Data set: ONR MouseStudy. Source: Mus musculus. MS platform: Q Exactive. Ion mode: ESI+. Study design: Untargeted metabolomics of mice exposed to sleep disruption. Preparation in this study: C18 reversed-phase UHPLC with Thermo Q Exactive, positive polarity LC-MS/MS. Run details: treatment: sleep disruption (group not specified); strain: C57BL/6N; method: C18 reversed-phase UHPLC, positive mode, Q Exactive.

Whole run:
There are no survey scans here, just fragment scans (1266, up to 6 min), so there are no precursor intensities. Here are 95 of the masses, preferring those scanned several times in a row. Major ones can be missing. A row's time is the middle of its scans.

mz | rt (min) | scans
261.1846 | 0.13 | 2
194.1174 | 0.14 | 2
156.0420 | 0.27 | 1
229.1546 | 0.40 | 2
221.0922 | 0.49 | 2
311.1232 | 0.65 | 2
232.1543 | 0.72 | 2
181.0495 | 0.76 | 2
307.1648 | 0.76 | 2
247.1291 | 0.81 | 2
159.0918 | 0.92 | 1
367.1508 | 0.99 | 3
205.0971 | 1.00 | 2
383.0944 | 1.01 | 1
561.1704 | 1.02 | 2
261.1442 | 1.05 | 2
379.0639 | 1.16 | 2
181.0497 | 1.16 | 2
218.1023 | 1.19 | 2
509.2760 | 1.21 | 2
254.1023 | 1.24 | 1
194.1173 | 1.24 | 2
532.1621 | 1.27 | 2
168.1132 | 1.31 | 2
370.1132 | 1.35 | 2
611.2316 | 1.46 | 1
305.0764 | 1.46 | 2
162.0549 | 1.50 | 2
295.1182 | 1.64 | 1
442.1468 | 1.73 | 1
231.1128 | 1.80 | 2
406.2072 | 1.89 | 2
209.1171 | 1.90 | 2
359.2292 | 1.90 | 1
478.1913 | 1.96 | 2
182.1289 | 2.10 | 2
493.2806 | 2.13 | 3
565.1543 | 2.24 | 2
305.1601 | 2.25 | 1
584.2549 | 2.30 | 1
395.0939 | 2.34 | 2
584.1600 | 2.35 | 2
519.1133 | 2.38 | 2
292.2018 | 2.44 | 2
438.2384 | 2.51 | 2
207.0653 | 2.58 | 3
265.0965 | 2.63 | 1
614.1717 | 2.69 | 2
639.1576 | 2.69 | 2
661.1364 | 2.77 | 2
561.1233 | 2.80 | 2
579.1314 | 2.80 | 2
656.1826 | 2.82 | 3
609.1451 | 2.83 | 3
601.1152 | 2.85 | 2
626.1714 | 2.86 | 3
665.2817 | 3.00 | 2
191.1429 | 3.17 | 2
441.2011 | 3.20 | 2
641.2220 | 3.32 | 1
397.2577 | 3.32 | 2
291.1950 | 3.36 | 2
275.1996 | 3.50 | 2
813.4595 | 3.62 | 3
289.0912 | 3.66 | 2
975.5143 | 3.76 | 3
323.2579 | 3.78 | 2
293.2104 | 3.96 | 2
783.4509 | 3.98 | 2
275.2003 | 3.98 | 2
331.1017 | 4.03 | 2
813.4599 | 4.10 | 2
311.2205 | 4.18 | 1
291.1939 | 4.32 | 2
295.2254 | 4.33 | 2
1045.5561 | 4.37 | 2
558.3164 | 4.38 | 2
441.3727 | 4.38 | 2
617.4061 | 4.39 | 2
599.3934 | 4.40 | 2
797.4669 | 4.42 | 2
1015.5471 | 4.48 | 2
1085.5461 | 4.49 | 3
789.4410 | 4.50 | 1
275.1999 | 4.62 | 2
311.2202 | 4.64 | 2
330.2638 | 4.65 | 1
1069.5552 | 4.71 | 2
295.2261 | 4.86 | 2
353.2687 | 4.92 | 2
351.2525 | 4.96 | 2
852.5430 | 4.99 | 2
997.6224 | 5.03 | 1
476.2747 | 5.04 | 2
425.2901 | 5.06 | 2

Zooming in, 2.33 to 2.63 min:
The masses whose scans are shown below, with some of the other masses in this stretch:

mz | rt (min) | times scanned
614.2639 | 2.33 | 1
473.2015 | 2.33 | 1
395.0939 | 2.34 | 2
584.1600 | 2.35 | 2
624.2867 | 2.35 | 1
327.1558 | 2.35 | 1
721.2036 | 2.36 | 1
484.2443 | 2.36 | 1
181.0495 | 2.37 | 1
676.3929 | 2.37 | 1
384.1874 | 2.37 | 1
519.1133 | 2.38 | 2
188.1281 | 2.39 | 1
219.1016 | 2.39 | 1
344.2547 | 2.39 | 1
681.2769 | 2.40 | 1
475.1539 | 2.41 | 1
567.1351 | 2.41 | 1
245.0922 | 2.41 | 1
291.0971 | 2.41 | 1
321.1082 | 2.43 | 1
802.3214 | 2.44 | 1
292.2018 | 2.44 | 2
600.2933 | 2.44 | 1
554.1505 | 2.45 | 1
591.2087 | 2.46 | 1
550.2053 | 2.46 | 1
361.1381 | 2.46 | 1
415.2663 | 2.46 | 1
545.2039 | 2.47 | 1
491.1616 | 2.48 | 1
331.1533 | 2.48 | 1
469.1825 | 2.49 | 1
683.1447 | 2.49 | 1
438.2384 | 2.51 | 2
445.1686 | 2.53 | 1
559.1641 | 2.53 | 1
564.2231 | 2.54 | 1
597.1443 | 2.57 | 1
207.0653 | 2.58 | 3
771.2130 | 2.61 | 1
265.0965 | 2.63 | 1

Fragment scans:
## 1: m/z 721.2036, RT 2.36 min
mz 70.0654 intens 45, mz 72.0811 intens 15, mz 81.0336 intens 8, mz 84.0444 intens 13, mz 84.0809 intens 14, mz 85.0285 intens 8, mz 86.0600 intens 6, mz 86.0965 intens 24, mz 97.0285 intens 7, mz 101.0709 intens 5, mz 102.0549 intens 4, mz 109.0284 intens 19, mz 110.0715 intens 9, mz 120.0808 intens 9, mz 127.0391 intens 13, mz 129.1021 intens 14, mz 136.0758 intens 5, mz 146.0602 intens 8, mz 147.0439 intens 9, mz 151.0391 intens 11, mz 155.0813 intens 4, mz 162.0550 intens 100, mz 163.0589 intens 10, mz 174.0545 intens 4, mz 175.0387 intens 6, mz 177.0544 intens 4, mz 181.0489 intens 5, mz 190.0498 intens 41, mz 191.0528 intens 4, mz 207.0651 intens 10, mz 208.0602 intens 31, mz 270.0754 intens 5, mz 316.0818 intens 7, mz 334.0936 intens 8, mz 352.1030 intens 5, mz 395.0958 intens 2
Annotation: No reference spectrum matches. Tentative formulas, best first: C27H37N4O19+ 0.12. Small ions: 120.0808 C8H10N+, 86.0965 C5H12N+, 86.0600 C4H8NO+, 85.0285 C4H5O2+, 84.0809 C5H10N+, 84.0444 C4H6NO+, 72.0811 C4H10N+, 70.0654 C4H8N+. Commonly read as 86.0965 (leucine or isoleucine immonium), 70.0654 (proline immonium), though other structures fit.

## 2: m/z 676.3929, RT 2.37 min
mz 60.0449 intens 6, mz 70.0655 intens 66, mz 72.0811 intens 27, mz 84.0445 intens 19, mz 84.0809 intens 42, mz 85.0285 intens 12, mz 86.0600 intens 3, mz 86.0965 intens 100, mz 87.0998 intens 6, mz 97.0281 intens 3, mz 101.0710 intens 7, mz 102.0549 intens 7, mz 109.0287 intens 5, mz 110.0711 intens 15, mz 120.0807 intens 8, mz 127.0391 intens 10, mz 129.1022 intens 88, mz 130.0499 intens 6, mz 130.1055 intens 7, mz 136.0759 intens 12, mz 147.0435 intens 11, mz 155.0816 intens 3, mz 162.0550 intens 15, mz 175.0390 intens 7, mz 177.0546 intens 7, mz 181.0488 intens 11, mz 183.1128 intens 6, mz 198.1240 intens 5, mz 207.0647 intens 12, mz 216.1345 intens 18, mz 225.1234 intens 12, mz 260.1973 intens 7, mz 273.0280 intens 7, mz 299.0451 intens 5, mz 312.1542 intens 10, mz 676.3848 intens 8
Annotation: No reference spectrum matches. No formula scored well. Small ions: 136.0759 C8H10NO+, 130.0499 C5H8NO3+, 120.0807 C8H10N+, 102.0549 C4H8NO2+, 101.0710 C4H9N2O+, 86.0965 C5H12N+, 85.0285 C4H5O2+, 84.0809 C5H10N+, 84.0445 C4H6NO+, 72.0811 C4H10N+, 70.0655 C4H8N+, 60.0449 C2H6NO+. Commonly read as 86.0965 (leucine or isoleucine immonium), 84.0809 (lysine or pipecolate immonium), 84.0445 (glutamate or glutamine fragment), though other structures fit.

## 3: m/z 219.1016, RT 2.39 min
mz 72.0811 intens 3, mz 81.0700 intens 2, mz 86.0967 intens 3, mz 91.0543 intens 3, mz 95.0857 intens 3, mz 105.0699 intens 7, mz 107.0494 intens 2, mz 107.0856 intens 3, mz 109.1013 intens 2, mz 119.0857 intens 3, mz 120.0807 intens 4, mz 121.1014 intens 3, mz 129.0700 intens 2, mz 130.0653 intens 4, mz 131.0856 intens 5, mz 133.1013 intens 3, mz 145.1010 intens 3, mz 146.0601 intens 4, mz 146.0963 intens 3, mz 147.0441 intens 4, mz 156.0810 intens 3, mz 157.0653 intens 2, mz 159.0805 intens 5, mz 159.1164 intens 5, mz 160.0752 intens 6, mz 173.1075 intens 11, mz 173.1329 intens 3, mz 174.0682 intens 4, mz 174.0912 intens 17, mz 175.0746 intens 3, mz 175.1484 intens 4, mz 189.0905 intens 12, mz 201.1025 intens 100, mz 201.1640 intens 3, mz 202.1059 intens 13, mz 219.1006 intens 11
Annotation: Tentative composition C13H15O3+. This scan alone may not settle the call. Some main peaks are unassigned, so the spectrum may be mixed.

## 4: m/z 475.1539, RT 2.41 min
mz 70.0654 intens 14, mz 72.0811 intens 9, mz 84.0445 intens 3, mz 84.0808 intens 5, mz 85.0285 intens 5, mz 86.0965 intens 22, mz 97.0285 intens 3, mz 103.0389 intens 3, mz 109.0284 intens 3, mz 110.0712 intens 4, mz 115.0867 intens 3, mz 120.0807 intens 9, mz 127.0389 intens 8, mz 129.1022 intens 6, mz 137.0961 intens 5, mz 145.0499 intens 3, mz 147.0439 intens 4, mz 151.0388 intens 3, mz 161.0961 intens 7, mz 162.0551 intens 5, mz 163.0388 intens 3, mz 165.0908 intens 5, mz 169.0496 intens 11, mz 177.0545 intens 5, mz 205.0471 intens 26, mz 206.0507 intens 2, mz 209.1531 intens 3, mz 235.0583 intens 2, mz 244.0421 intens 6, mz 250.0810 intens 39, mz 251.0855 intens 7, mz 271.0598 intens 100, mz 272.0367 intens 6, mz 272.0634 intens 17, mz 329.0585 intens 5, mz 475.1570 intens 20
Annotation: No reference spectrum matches. No formula scored well. Small ions: 120.0807 C8H10N+, 86.0965 C5H12N+, 85.0285 C4H5O2+, 72.0811 C4H10N+, 70.0654 C4H8N+. Commonly read as 86.0965 (leucine or isoleucine immonium), though other structures fit.

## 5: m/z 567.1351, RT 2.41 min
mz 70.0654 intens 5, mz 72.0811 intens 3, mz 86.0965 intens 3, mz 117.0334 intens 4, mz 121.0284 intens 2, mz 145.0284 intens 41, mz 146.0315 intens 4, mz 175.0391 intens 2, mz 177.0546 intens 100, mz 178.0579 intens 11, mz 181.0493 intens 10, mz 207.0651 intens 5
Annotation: Tentative composition C25H27O15+. Estimated probability 0.66.
Possible structures for C25H26O15 [M+H]+ (probability): COc1cc(C=CC(=O)OC(C(=O)O)C(O)C(O)C(OC(=O)c2cc(OC)c(O)c(OC)c2)C(=O)O)ccc1O (in silico) 0.13; not listed 0.87
Assigned peaks: 117.0334 C8H5O+; 145.0284 C9H5O2+; 177.0546 C10H9O3+; 181.0493 C9H9O4+; 207.0651 C11H11O4+

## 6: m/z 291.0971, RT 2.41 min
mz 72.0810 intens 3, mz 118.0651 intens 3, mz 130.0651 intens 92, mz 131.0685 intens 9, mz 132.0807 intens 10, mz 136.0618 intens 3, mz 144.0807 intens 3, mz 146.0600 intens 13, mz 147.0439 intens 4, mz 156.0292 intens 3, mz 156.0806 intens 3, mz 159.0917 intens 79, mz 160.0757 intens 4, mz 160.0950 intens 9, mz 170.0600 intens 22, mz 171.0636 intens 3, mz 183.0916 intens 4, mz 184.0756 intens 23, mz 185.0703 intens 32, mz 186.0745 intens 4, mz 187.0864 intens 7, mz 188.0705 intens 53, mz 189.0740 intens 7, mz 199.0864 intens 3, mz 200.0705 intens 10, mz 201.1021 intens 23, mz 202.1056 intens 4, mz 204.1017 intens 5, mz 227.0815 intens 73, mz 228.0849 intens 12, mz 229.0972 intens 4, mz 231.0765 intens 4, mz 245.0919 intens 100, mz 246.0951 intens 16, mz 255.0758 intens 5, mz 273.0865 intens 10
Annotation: Tentatively Malonyltryptophan, O=C(O)CC(=O)NC(Cc1c[nH]c2ccccc12)C(=O)O (C14H14N2O5, [M+H]+). Estimated probability 0.67.
Possible structures for C14H14N2O5 [M+H]+ (probability): Malonyltryptophan, O=C(O)CC(=O)NC(Cc1c[nH]c2ccccc12)C(=O)O 0.67; not listed 0.33
Assigned peaks: 130.0651 C9H8N+; 132.0807 C9H10N+; 146.0600 C9H8NO+; 159.0917 C10H11N2+; 160.0757 C10H10NO+; 170.0600 C11H8NO+; 183.0916 C12H11N2+; 184.0756 C12H10NO+; 185.0703 C11H9N2O+; 187.0864 C11H11N2O+; 188.0705 C11H10NO2+; 200.0705 C12H10NO2+ loss of C2H5NO3; 201.1021 C12H13N2O+ loss of C2H2O4; 204.1017 C12H14NO2+ loss of C2HNO3; 227.0815 C13H11N2O2+ loss of CH2O2 + H2O; 245.0919 C13H13N2O3+ loss of CH2O2; 255.0758 C14H11N2O3+ loss of 2 H2O; 273.0865 C14H13N2O4+ loss of H2O

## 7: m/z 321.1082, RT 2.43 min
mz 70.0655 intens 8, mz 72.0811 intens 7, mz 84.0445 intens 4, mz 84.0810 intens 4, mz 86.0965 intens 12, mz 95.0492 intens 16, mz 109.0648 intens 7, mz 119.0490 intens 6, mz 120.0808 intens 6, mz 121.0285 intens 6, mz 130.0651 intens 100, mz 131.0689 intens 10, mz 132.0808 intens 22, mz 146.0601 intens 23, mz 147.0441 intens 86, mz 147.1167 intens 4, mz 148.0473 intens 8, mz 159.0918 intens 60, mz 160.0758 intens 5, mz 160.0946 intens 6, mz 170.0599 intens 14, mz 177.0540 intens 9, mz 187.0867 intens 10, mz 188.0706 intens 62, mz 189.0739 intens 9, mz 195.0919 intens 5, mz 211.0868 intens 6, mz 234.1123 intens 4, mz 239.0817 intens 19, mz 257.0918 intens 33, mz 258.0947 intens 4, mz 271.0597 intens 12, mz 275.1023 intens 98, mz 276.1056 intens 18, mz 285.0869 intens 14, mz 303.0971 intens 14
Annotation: [M+H]+ of C15H16N2O6; a weak lead is O=C(CC(O)C(=O)O)NC(Cc1c[nH]c2ccccc12)C(=O)O or something close to it. Estimated probability 0.52. Likely class: Carboxylic acids and derivatives.
Possible structures for C15H16N2O6 [M+H]+ (probability): O=C(O)CC(O)C(=O)NC(Cc1c[nH]c2ccccc12)C(=O)O (in silico) 0.09; O=C(CC(O)C(=O)O)NC(Cc1c[nH]c2ccccc12)C(=O)O 0.09; not listed 0.82
Assigned peaks: 70.0655 C4H8N+; 72.0811 C4H10N+; 84.0445 C4H6NO+; 86.0965 C5H12N+; 95.0492 C6H7O+; 109.0648 C7H9O+; 119.0490 C8H7O+; 120.0808 C8H10N+; 121.0285 C7H5O2+; 130.0651 C9H8N+; 132.0808 C9H10N+; 146.0601 C9H8NO+; 147.0441 C9H7O2+; 159.0918 C10H11N2+; 160.0758 C10H10NO+; 170.0599 C11H8NO+; 177.0540 C10H9O3+; 187.0867 C11H11N2O+; 188.0706 C11H10NO2+; 195.0919 C13H11N2+; 211.0868 C13H11N2O+; 234.1123 C13H16NO3+ loss of C2HNO3; 239.0817 C14H11N2O2+; 257.0918 C14H13N2O3+ loss of CH2O2 + H2O; 275.1023 C14H15N2O4+ loss of CH2O2; 285.0869 C15H13N2O4+ loss of 2 H2O; 303.0971 C15H15N2O5+ loss of H2O

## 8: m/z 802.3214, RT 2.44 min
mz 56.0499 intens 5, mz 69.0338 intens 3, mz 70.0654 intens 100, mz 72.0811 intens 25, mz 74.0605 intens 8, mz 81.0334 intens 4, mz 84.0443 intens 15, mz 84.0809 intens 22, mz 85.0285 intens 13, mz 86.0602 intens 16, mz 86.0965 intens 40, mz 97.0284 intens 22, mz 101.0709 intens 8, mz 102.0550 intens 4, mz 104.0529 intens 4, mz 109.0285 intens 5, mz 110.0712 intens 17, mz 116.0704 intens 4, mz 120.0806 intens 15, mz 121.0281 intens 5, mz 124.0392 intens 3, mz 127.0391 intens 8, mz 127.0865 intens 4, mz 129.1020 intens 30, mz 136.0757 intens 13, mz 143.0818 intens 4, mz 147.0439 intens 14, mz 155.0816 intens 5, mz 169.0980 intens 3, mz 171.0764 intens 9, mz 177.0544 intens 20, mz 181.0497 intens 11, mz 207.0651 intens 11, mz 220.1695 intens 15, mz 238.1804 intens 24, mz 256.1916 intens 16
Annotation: Tentative composition C40H48N7O9S+. Estimated probability 0.52.
Assigned peaks: 56.0499 C3H6N+; 70.0654 C4H8N+; 72.0811 C4H10N+; 74.0605 C3H8NO+; 84.0443 C4H6NO+; 84.0809 C5H10N+; 85.0285 C4H5O2+; 86.0602 C4H8NO+; 86.0965 C5H12N+; 97.0284 C5H5O2+; 101.0709 C4H9N2O+; 104.0529 C4H10NS+; 109.0285 C6H5O2+; 110.0712 C5H8N3+; 120.0806 C8H10N+; 121.0281 C7H5O2+; 127.0391 C6H7O3+; 127.0865 C6H11N2O+; 129.1020 C6H13N2O+; 136.0757 C8H10NO+; 155.0816 C7H11N2O2+; 171.0764 C7H11N2O3+; 220.1695 C14H22NO+; 256.1916 C14H26NO3+

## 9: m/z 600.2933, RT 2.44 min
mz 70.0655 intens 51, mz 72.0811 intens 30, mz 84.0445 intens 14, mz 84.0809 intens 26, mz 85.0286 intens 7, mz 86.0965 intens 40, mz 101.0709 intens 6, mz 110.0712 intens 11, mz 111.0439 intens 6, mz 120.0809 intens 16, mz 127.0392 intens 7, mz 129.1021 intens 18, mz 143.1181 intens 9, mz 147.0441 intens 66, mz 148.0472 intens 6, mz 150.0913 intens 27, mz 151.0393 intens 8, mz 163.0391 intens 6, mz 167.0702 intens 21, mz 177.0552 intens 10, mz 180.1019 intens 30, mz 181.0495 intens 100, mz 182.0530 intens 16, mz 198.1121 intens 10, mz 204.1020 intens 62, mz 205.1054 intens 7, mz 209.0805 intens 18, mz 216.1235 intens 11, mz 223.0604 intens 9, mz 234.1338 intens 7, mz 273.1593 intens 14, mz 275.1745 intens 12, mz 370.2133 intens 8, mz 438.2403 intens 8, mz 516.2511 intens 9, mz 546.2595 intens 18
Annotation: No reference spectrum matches. No formula scored well. Losses from the precursor: 3 H2O to 546.2595. Small ions: 143.1181 C7H15N2O+, 127.0392 C6H7O3+, 120.0809 C8H10N+, 101.0709 C4H9N2O+, 86.0965 C5H12N+, 85.0286 C4H5O2+, 84.0809 C5H10N+, 84.0445 C4H6NO+, 72.0811 C4H10N+, 70.0655 C4H8N+. Commonly read as 120.0809 (phenylalanine immonium), 86.0965 (leucine or isoleucine immonium), 84.0809 (lysine or pipecolate immonium), though other structures fit.

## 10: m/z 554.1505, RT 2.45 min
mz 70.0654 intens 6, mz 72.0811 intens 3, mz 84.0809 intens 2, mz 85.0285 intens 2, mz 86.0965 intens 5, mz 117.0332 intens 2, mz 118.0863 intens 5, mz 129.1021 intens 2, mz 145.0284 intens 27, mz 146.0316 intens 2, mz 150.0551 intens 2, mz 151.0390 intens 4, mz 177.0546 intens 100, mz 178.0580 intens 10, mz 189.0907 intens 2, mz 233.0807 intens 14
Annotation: Likely formula C24H24O14 ([M+NH4]+, ion C24H28NO14+). Estimated probability 0.72.
Possible structures for C24H24O14 [M+NH4]+ (probability): COc1cc(C=CC(=O)OC(C(O)C(=O)O)C(O)C(OC(=O)c2ccc(O)c(OC)c2)C(=O)O)ccc1O (in silico) 0.07; COc1cc(C=CC(=O)OC(C(=O)O)C(O)C(O)C(OC(=O)c2ccc(O)c(OC)c2)C(=O)O)ccc1O (in silico) 0.06; not listed 0.87
Assigned peaks: 145.0284 C9H5O2+; 151.0390 C8H7O3+; 177.0546 C10H9O3+; 233.0807 C13H13O4+

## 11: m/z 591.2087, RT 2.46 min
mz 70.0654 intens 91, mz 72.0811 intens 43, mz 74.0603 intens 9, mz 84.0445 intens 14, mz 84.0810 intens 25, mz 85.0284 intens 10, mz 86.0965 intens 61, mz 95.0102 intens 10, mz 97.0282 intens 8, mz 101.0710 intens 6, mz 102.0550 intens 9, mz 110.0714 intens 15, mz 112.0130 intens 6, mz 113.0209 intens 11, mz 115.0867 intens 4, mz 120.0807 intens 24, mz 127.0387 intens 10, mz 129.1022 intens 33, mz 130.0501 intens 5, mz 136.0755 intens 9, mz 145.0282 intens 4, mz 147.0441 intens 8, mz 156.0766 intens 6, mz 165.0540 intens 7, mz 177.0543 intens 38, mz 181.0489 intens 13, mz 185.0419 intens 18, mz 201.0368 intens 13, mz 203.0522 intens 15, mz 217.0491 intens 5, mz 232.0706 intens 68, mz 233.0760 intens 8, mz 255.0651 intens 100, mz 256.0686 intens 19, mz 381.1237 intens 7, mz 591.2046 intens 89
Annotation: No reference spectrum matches. No formula scored well. Small ions: 130.0501 C5H8NO3+, 120.0807 C8H10N+, 102.0550 C4H8NO2+, 101.0710 C4H9N2O+, 86.0965 C5H12N+, 85.0284 C4H5O2+, 84.0810 C5H10N+, 84.0445 C4H6NO+, 74.0603 C3H8NO+, 72.0811 C4H10N+, 70.0654 C4H8N+. Commonly read as 120.0807 (phenylalanine immonium), 86.0965 (leucine or isoleucine immonium), 84.0810 (lysine or pipecolate immonium), though other structures fit.

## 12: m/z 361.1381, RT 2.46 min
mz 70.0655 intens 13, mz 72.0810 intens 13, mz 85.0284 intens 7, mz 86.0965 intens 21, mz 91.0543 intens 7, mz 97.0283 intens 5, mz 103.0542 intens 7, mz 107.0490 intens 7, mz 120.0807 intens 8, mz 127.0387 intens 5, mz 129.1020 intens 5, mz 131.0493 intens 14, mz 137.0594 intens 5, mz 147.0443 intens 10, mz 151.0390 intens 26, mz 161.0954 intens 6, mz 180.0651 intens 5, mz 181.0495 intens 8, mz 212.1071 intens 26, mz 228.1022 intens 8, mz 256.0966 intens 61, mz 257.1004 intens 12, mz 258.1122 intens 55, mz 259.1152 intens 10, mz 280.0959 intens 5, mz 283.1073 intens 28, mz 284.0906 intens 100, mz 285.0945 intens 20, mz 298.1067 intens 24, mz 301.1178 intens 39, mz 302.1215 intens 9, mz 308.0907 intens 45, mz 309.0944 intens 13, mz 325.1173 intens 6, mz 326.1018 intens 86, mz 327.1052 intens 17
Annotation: Tentative composition C18H21N2O6+. This spectrum alone may not be enough to confirm it. Estimated probability 0.63.
Assigned peaks: 70.0655 C4H8N+; 72.0810 C4H10N+; 85.0284 C4H5O2+; 86.0965 C5H12N+; 91.0543 C7H7+; 97.0283 C5H5O2+; 103.0542 C8H7+; 107.0490 C7H7O+; 120.0807 C8H10N+; 127.0387 C6H7O3+; 129.1020 C6H13N2O+; 131.0493 C9H7O+; 137.0594 C8H9O2+; 147.0443 C9H7O2+; 151.0390 C8H7O3+; 161.0954 C11H13O+; 180.0651 C9H10NO3+; 181.0495 C9H9O4+; 212.1071 C14H14NO+; 228.1022 C14H14NO2+; 256.0966 C15H14NO3+; 258.1122 C15H16NO3+; 280.0959 C17H14NO3+; 283.1073 C16H15N2O3+ loss of C2H6O3; 284.0906 C16H14NO4+ loss of C2H7NO2; 298.1067 C17H16NO4+ loss of CH5NO2; 301.1178 C16H17N2O4+ loss of C2H4O2; 308.0907 C18H14NO4+ loss of 2 H2O + NH3; 325.1173 C18H17N2O4+ loss of 2 H2O; 326.1018 C18H16NO5+ loss of H2O + NH3

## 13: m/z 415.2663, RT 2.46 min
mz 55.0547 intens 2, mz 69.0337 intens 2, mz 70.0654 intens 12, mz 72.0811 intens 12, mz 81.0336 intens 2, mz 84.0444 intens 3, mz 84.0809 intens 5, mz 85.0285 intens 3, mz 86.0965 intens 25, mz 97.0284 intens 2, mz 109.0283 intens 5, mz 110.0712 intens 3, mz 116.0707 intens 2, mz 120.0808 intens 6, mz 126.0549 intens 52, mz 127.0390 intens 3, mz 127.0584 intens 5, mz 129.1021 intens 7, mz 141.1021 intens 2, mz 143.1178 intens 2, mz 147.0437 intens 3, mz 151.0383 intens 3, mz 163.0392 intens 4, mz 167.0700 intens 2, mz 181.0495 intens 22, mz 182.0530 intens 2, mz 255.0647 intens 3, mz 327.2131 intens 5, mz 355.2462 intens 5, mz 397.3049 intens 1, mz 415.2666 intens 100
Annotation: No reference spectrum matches. No formula scored well. Losses from the precursor: C2H4O2 to 355.2462. Small ions: 120.0808 C8H10N+, 86.0965 C5H12N+, 85.0285 C4H5O2+, 84.0809 C5H10N+, 84.0444 C4H6NO+, 72.0811 C4H10N+, 70.0654 C4H8N+. Commonly read as 86.0965 (leucine or isoleucine immonium), 70.0654 (proline immonium), though other structures fit.

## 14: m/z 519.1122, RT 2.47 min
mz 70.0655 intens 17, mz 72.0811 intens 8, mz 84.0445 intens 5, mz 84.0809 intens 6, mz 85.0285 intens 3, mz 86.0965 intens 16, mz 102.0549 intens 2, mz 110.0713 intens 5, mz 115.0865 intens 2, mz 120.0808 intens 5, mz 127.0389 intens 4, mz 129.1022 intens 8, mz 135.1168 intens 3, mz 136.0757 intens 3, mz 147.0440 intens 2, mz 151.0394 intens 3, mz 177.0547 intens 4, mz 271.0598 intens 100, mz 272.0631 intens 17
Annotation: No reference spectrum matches. No formula scored well. Small ions: 86.0965 C5H12N+, 84.0809 C5H10N+, 84.0445 C4H6NO+, 72.0811 C4H10N+, 70.0655 C4H8N+. Commonly read as 86.0965 (leucine or isoleucine immonium), 70.0655 (proline immonium), though other structures fit.

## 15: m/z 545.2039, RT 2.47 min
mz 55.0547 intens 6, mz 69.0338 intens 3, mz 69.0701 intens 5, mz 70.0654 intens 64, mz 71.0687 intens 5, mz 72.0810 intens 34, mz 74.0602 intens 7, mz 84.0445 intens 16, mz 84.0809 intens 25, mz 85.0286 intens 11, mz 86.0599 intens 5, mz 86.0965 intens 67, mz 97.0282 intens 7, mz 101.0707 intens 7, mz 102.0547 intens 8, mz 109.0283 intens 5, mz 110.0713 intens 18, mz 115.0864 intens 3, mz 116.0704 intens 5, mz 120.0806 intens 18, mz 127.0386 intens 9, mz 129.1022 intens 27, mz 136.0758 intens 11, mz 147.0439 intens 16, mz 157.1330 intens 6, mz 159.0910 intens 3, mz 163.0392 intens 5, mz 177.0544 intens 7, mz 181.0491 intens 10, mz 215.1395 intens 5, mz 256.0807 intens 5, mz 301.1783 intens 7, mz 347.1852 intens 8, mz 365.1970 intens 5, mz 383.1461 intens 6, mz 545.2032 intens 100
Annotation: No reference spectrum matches. No formula scored well. Small ions: 120.0806 C8H10N+, 116.0704 C5H10NO2+, 102.0547 C4H8NO2+, 101.0707 C4H9N2O+, 86.0965 C5H12N+, 86.0599 C4H8NO+, 85.0286 C4H5O2+, 84.0809 C5H10N+, 84.0445 C4H6NO+, 74.0602 C3H8NO+, 72.0810 C4H10N+, 70.0654 C4H8N+, 69.0701 C5H9+, 55.0547 C4H7+. Commonly read as 120.0806 (phenylalanine immonium), 86.0965 (leucine or isoleucine immonium), 84.0809 (lysine or pipecolate immonium), though other structures fit.

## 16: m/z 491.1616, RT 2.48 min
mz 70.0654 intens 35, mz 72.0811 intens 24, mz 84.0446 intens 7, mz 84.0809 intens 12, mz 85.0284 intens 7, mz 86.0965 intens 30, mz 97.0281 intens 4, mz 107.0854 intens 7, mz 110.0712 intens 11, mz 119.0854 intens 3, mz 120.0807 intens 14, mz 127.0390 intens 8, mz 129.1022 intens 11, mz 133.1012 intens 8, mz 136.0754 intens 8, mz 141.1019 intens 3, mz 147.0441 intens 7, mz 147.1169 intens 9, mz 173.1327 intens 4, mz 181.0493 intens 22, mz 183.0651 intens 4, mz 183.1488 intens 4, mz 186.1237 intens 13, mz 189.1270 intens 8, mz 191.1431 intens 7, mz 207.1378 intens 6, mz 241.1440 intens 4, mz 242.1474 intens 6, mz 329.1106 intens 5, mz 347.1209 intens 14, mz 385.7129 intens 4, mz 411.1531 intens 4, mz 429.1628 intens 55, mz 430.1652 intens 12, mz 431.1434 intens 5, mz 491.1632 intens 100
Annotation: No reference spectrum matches. Tentative formulas, best first: C18H27N4O12+ 0.18. Small ions: 173.1327 C13H17+, 147.1169 C11H15+, 133.1012 C10H13+, 120.0807 C8H10N+, 119.0854 C9H11+, 107.0854 C8H11+, 86.0965 C5H12N+, 85.0284 C4H5O2+, 84.0809 C5H10N+, 84.0446 C4H6NO+, 72.0811 C4H10N+, 70.0654 C4H8N+. Commonly read as 120.0807 (phenylalanine immonium), 86.0965 (leucine or isoleucine immonium), 84.0809 (lysine or pipecolate immonium), though other structures fit.

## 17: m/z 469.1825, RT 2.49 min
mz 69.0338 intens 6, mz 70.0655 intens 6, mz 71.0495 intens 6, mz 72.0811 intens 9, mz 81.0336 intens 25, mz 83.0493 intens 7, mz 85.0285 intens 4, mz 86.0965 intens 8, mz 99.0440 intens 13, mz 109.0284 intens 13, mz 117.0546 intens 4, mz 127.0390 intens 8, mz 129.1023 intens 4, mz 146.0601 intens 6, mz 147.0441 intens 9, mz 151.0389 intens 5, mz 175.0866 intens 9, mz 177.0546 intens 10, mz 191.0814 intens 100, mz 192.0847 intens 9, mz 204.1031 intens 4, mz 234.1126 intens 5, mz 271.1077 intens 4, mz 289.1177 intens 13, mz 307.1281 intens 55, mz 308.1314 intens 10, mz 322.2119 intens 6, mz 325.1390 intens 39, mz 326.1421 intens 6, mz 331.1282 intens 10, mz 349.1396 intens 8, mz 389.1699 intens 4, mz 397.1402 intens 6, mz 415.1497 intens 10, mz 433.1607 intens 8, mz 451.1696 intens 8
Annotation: Tentative composition C21H29N2O10+. Estimated probability 0.54.
Assigned peaks: 69.0338 C4H5O+; 70.0655 C4H8N+; 71.0495 C4H7O+; 72.0811 C4H10N+; 81.0336 C5H5O+; 83.0493 C5H7O+; 86.0965 C5H12N+; 99.0440 C5H7O2+; 109.0284 C6H5O2+; 117.0546 C5H9O3+; 127.0390 C6H7O3+; 146.0601 C9H8NO+; 147.0441 C9H7O2+; 151.0389 C8H7O3+; 175.0866 C10H11N2O+; 177.0546 C10H9O3+; 191.0814 C10H11N2O2+; 204.1031 C12H14NO2+; 234.1126 C13H16NO3+; 289.1177 C15H17N2O4+; 307.1281 C15H19N2O5+; 325.1390 C15H21N2O6+; 331.1282 C17H19N2O5+; 349.1396 C17H21N2O6+; 397.1402 C21H21N2O6+; 415.1497 C21H23N2O7+ loss of 3 H2O; 433.1607 C21H25N2O8+ loss of 2 H2O; 451.1696 C21H27N2O9+ loss of H2O

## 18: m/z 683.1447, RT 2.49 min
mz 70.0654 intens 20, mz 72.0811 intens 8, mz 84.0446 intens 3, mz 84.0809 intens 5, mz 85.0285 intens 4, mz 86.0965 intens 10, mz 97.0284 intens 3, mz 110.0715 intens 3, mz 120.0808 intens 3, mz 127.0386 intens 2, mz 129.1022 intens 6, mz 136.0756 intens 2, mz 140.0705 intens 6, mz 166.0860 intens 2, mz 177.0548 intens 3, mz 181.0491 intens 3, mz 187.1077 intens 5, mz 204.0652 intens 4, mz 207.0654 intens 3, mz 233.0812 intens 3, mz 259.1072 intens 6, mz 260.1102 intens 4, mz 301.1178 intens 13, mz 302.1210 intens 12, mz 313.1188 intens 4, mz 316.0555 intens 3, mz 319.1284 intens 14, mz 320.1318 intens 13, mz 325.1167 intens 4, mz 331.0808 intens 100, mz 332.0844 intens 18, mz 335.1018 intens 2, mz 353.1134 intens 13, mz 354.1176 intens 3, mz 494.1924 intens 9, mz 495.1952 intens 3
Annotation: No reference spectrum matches. No formula scored well. Small ions: 86.0965 C5H12N+, 72.0811 C4H10N+, 70.0654 C4H8N+. Commonly read as 70.0654 (proline immonium), though other structures fit.

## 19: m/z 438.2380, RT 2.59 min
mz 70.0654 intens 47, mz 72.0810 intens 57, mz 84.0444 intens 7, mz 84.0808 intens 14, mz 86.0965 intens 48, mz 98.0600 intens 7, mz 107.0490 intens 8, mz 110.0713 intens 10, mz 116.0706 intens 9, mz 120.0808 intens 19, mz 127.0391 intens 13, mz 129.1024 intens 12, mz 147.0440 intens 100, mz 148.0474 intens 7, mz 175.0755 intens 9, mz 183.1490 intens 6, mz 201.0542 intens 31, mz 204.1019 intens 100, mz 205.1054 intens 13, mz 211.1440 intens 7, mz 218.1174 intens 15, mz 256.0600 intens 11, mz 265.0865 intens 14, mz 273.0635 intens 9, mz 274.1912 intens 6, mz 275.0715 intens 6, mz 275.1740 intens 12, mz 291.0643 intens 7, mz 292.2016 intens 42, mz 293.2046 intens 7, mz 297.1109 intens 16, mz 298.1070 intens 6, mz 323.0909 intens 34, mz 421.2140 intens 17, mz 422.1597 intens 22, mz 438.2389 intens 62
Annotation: Likely Dicoumaroyl Spermidine, O=C(C=Cc1ccc(O)cc1)NCCCCNCCCNC(=O)C=Cc1ccc(O)cc1 or a close isomer (C25H31N3O4, [M+H]+). Estimated probability 0.79.
Possible structures for C25H31N3O4 [M+H]+ (probability): Dicoumaroyl Spermidine, O=C(C=Cc1ccc(O)cc1)NCCCCNCCCNC(=O)C=Cc1ccc(O)cc1 0.40; O=C1CC(c2ccc(O)cc2)NCCCN(C(=O)C=Cc2ccc(O)cc2)CCCCN1 0.10; not listed 0.50
Assigned peaks: 70.0654 C4H8N+; 72.0810 C4H10N+; 84.0444 C4H6NO+; 84.0808 C5H10N+; 86.0965 C5H12N+; 98.0600 C5H8NO+; 107.0490 C7H7O+; 110.0713 C5H8N3+; 116.0706 C5H10NO2+; 120.0808 C8H10N+; 127.0391 C6H7O3+; 129.1024 C6H13N2O+; 147.0440 C9H7O2+; 175.0755 C11H11O2+; 183.1490 C10H19N2O+; 201.0542 C12H9O3+; 204.1019 C12H14NO2+; 211.1440 C11H19N2O2+; 218.1174 C13H16NO2+; 256.0600 C14H10NO4+; 265.0865 C17H13O3+; 274.1912 C16H24N3O+; 275.1740 C16H23N2O2+; 292.2016 C16H26N3O2+; 298.1070 C17H16NO4+; 421.2140 C25H29N2O4+ loss of NH3; 438.2389 C25H32N3O4+ (precursor)

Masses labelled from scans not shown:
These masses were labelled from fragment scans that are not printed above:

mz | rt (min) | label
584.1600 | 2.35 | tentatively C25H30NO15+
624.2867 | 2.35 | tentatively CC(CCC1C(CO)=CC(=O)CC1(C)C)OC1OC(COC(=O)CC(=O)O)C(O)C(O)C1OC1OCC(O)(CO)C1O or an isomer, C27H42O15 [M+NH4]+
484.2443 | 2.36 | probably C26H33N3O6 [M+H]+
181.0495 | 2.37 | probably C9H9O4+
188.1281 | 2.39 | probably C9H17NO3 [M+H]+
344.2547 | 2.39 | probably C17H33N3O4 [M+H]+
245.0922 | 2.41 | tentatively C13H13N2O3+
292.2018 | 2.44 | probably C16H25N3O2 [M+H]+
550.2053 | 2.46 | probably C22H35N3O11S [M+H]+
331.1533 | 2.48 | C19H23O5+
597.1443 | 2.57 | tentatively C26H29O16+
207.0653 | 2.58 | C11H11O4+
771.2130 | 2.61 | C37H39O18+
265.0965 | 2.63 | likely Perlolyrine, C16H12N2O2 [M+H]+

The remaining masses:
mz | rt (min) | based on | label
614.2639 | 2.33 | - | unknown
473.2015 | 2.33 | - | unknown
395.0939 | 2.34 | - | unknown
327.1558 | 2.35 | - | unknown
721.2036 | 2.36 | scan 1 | unknown
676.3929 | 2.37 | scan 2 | unknown
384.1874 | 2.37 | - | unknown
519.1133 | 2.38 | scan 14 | unknown
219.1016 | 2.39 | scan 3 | tentatively C13H15O3+ (the spectrum may be mixed)
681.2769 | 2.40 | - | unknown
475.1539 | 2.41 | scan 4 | unknown
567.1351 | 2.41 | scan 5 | tentatively C25H27O15+
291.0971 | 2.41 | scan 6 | tentatively Malonyltryptophan, C14H14N2O5 [M+H]+
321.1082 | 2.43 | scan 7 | tentatively O=C(CC(O)C(=O)O)NC(Cc1c[nH]c2ccccc12)C(=O)O or an isomer, C15H16N2O6 [M+H]+
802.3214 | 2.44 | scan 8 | tentatively C40H48N7O9S+
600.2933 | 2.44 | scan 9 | unknown
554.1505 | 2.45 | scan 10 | probably C24H24O14 [M+NH4]+
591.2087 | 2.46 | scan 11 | unknown
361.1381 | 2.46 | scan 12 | tentatively C18H21N2O6+
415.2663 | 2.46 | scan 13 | unknown
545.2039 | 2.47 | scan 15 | unknown
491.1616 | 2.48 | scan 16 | unknown
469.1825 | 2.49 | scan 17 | tentatively C21H29N2O10+
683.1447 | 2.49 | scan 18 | unknown
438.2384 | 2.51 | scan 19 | likely Dicoumaroyl Spermidine or an isomer, C25H31N3O4 [M+H]+
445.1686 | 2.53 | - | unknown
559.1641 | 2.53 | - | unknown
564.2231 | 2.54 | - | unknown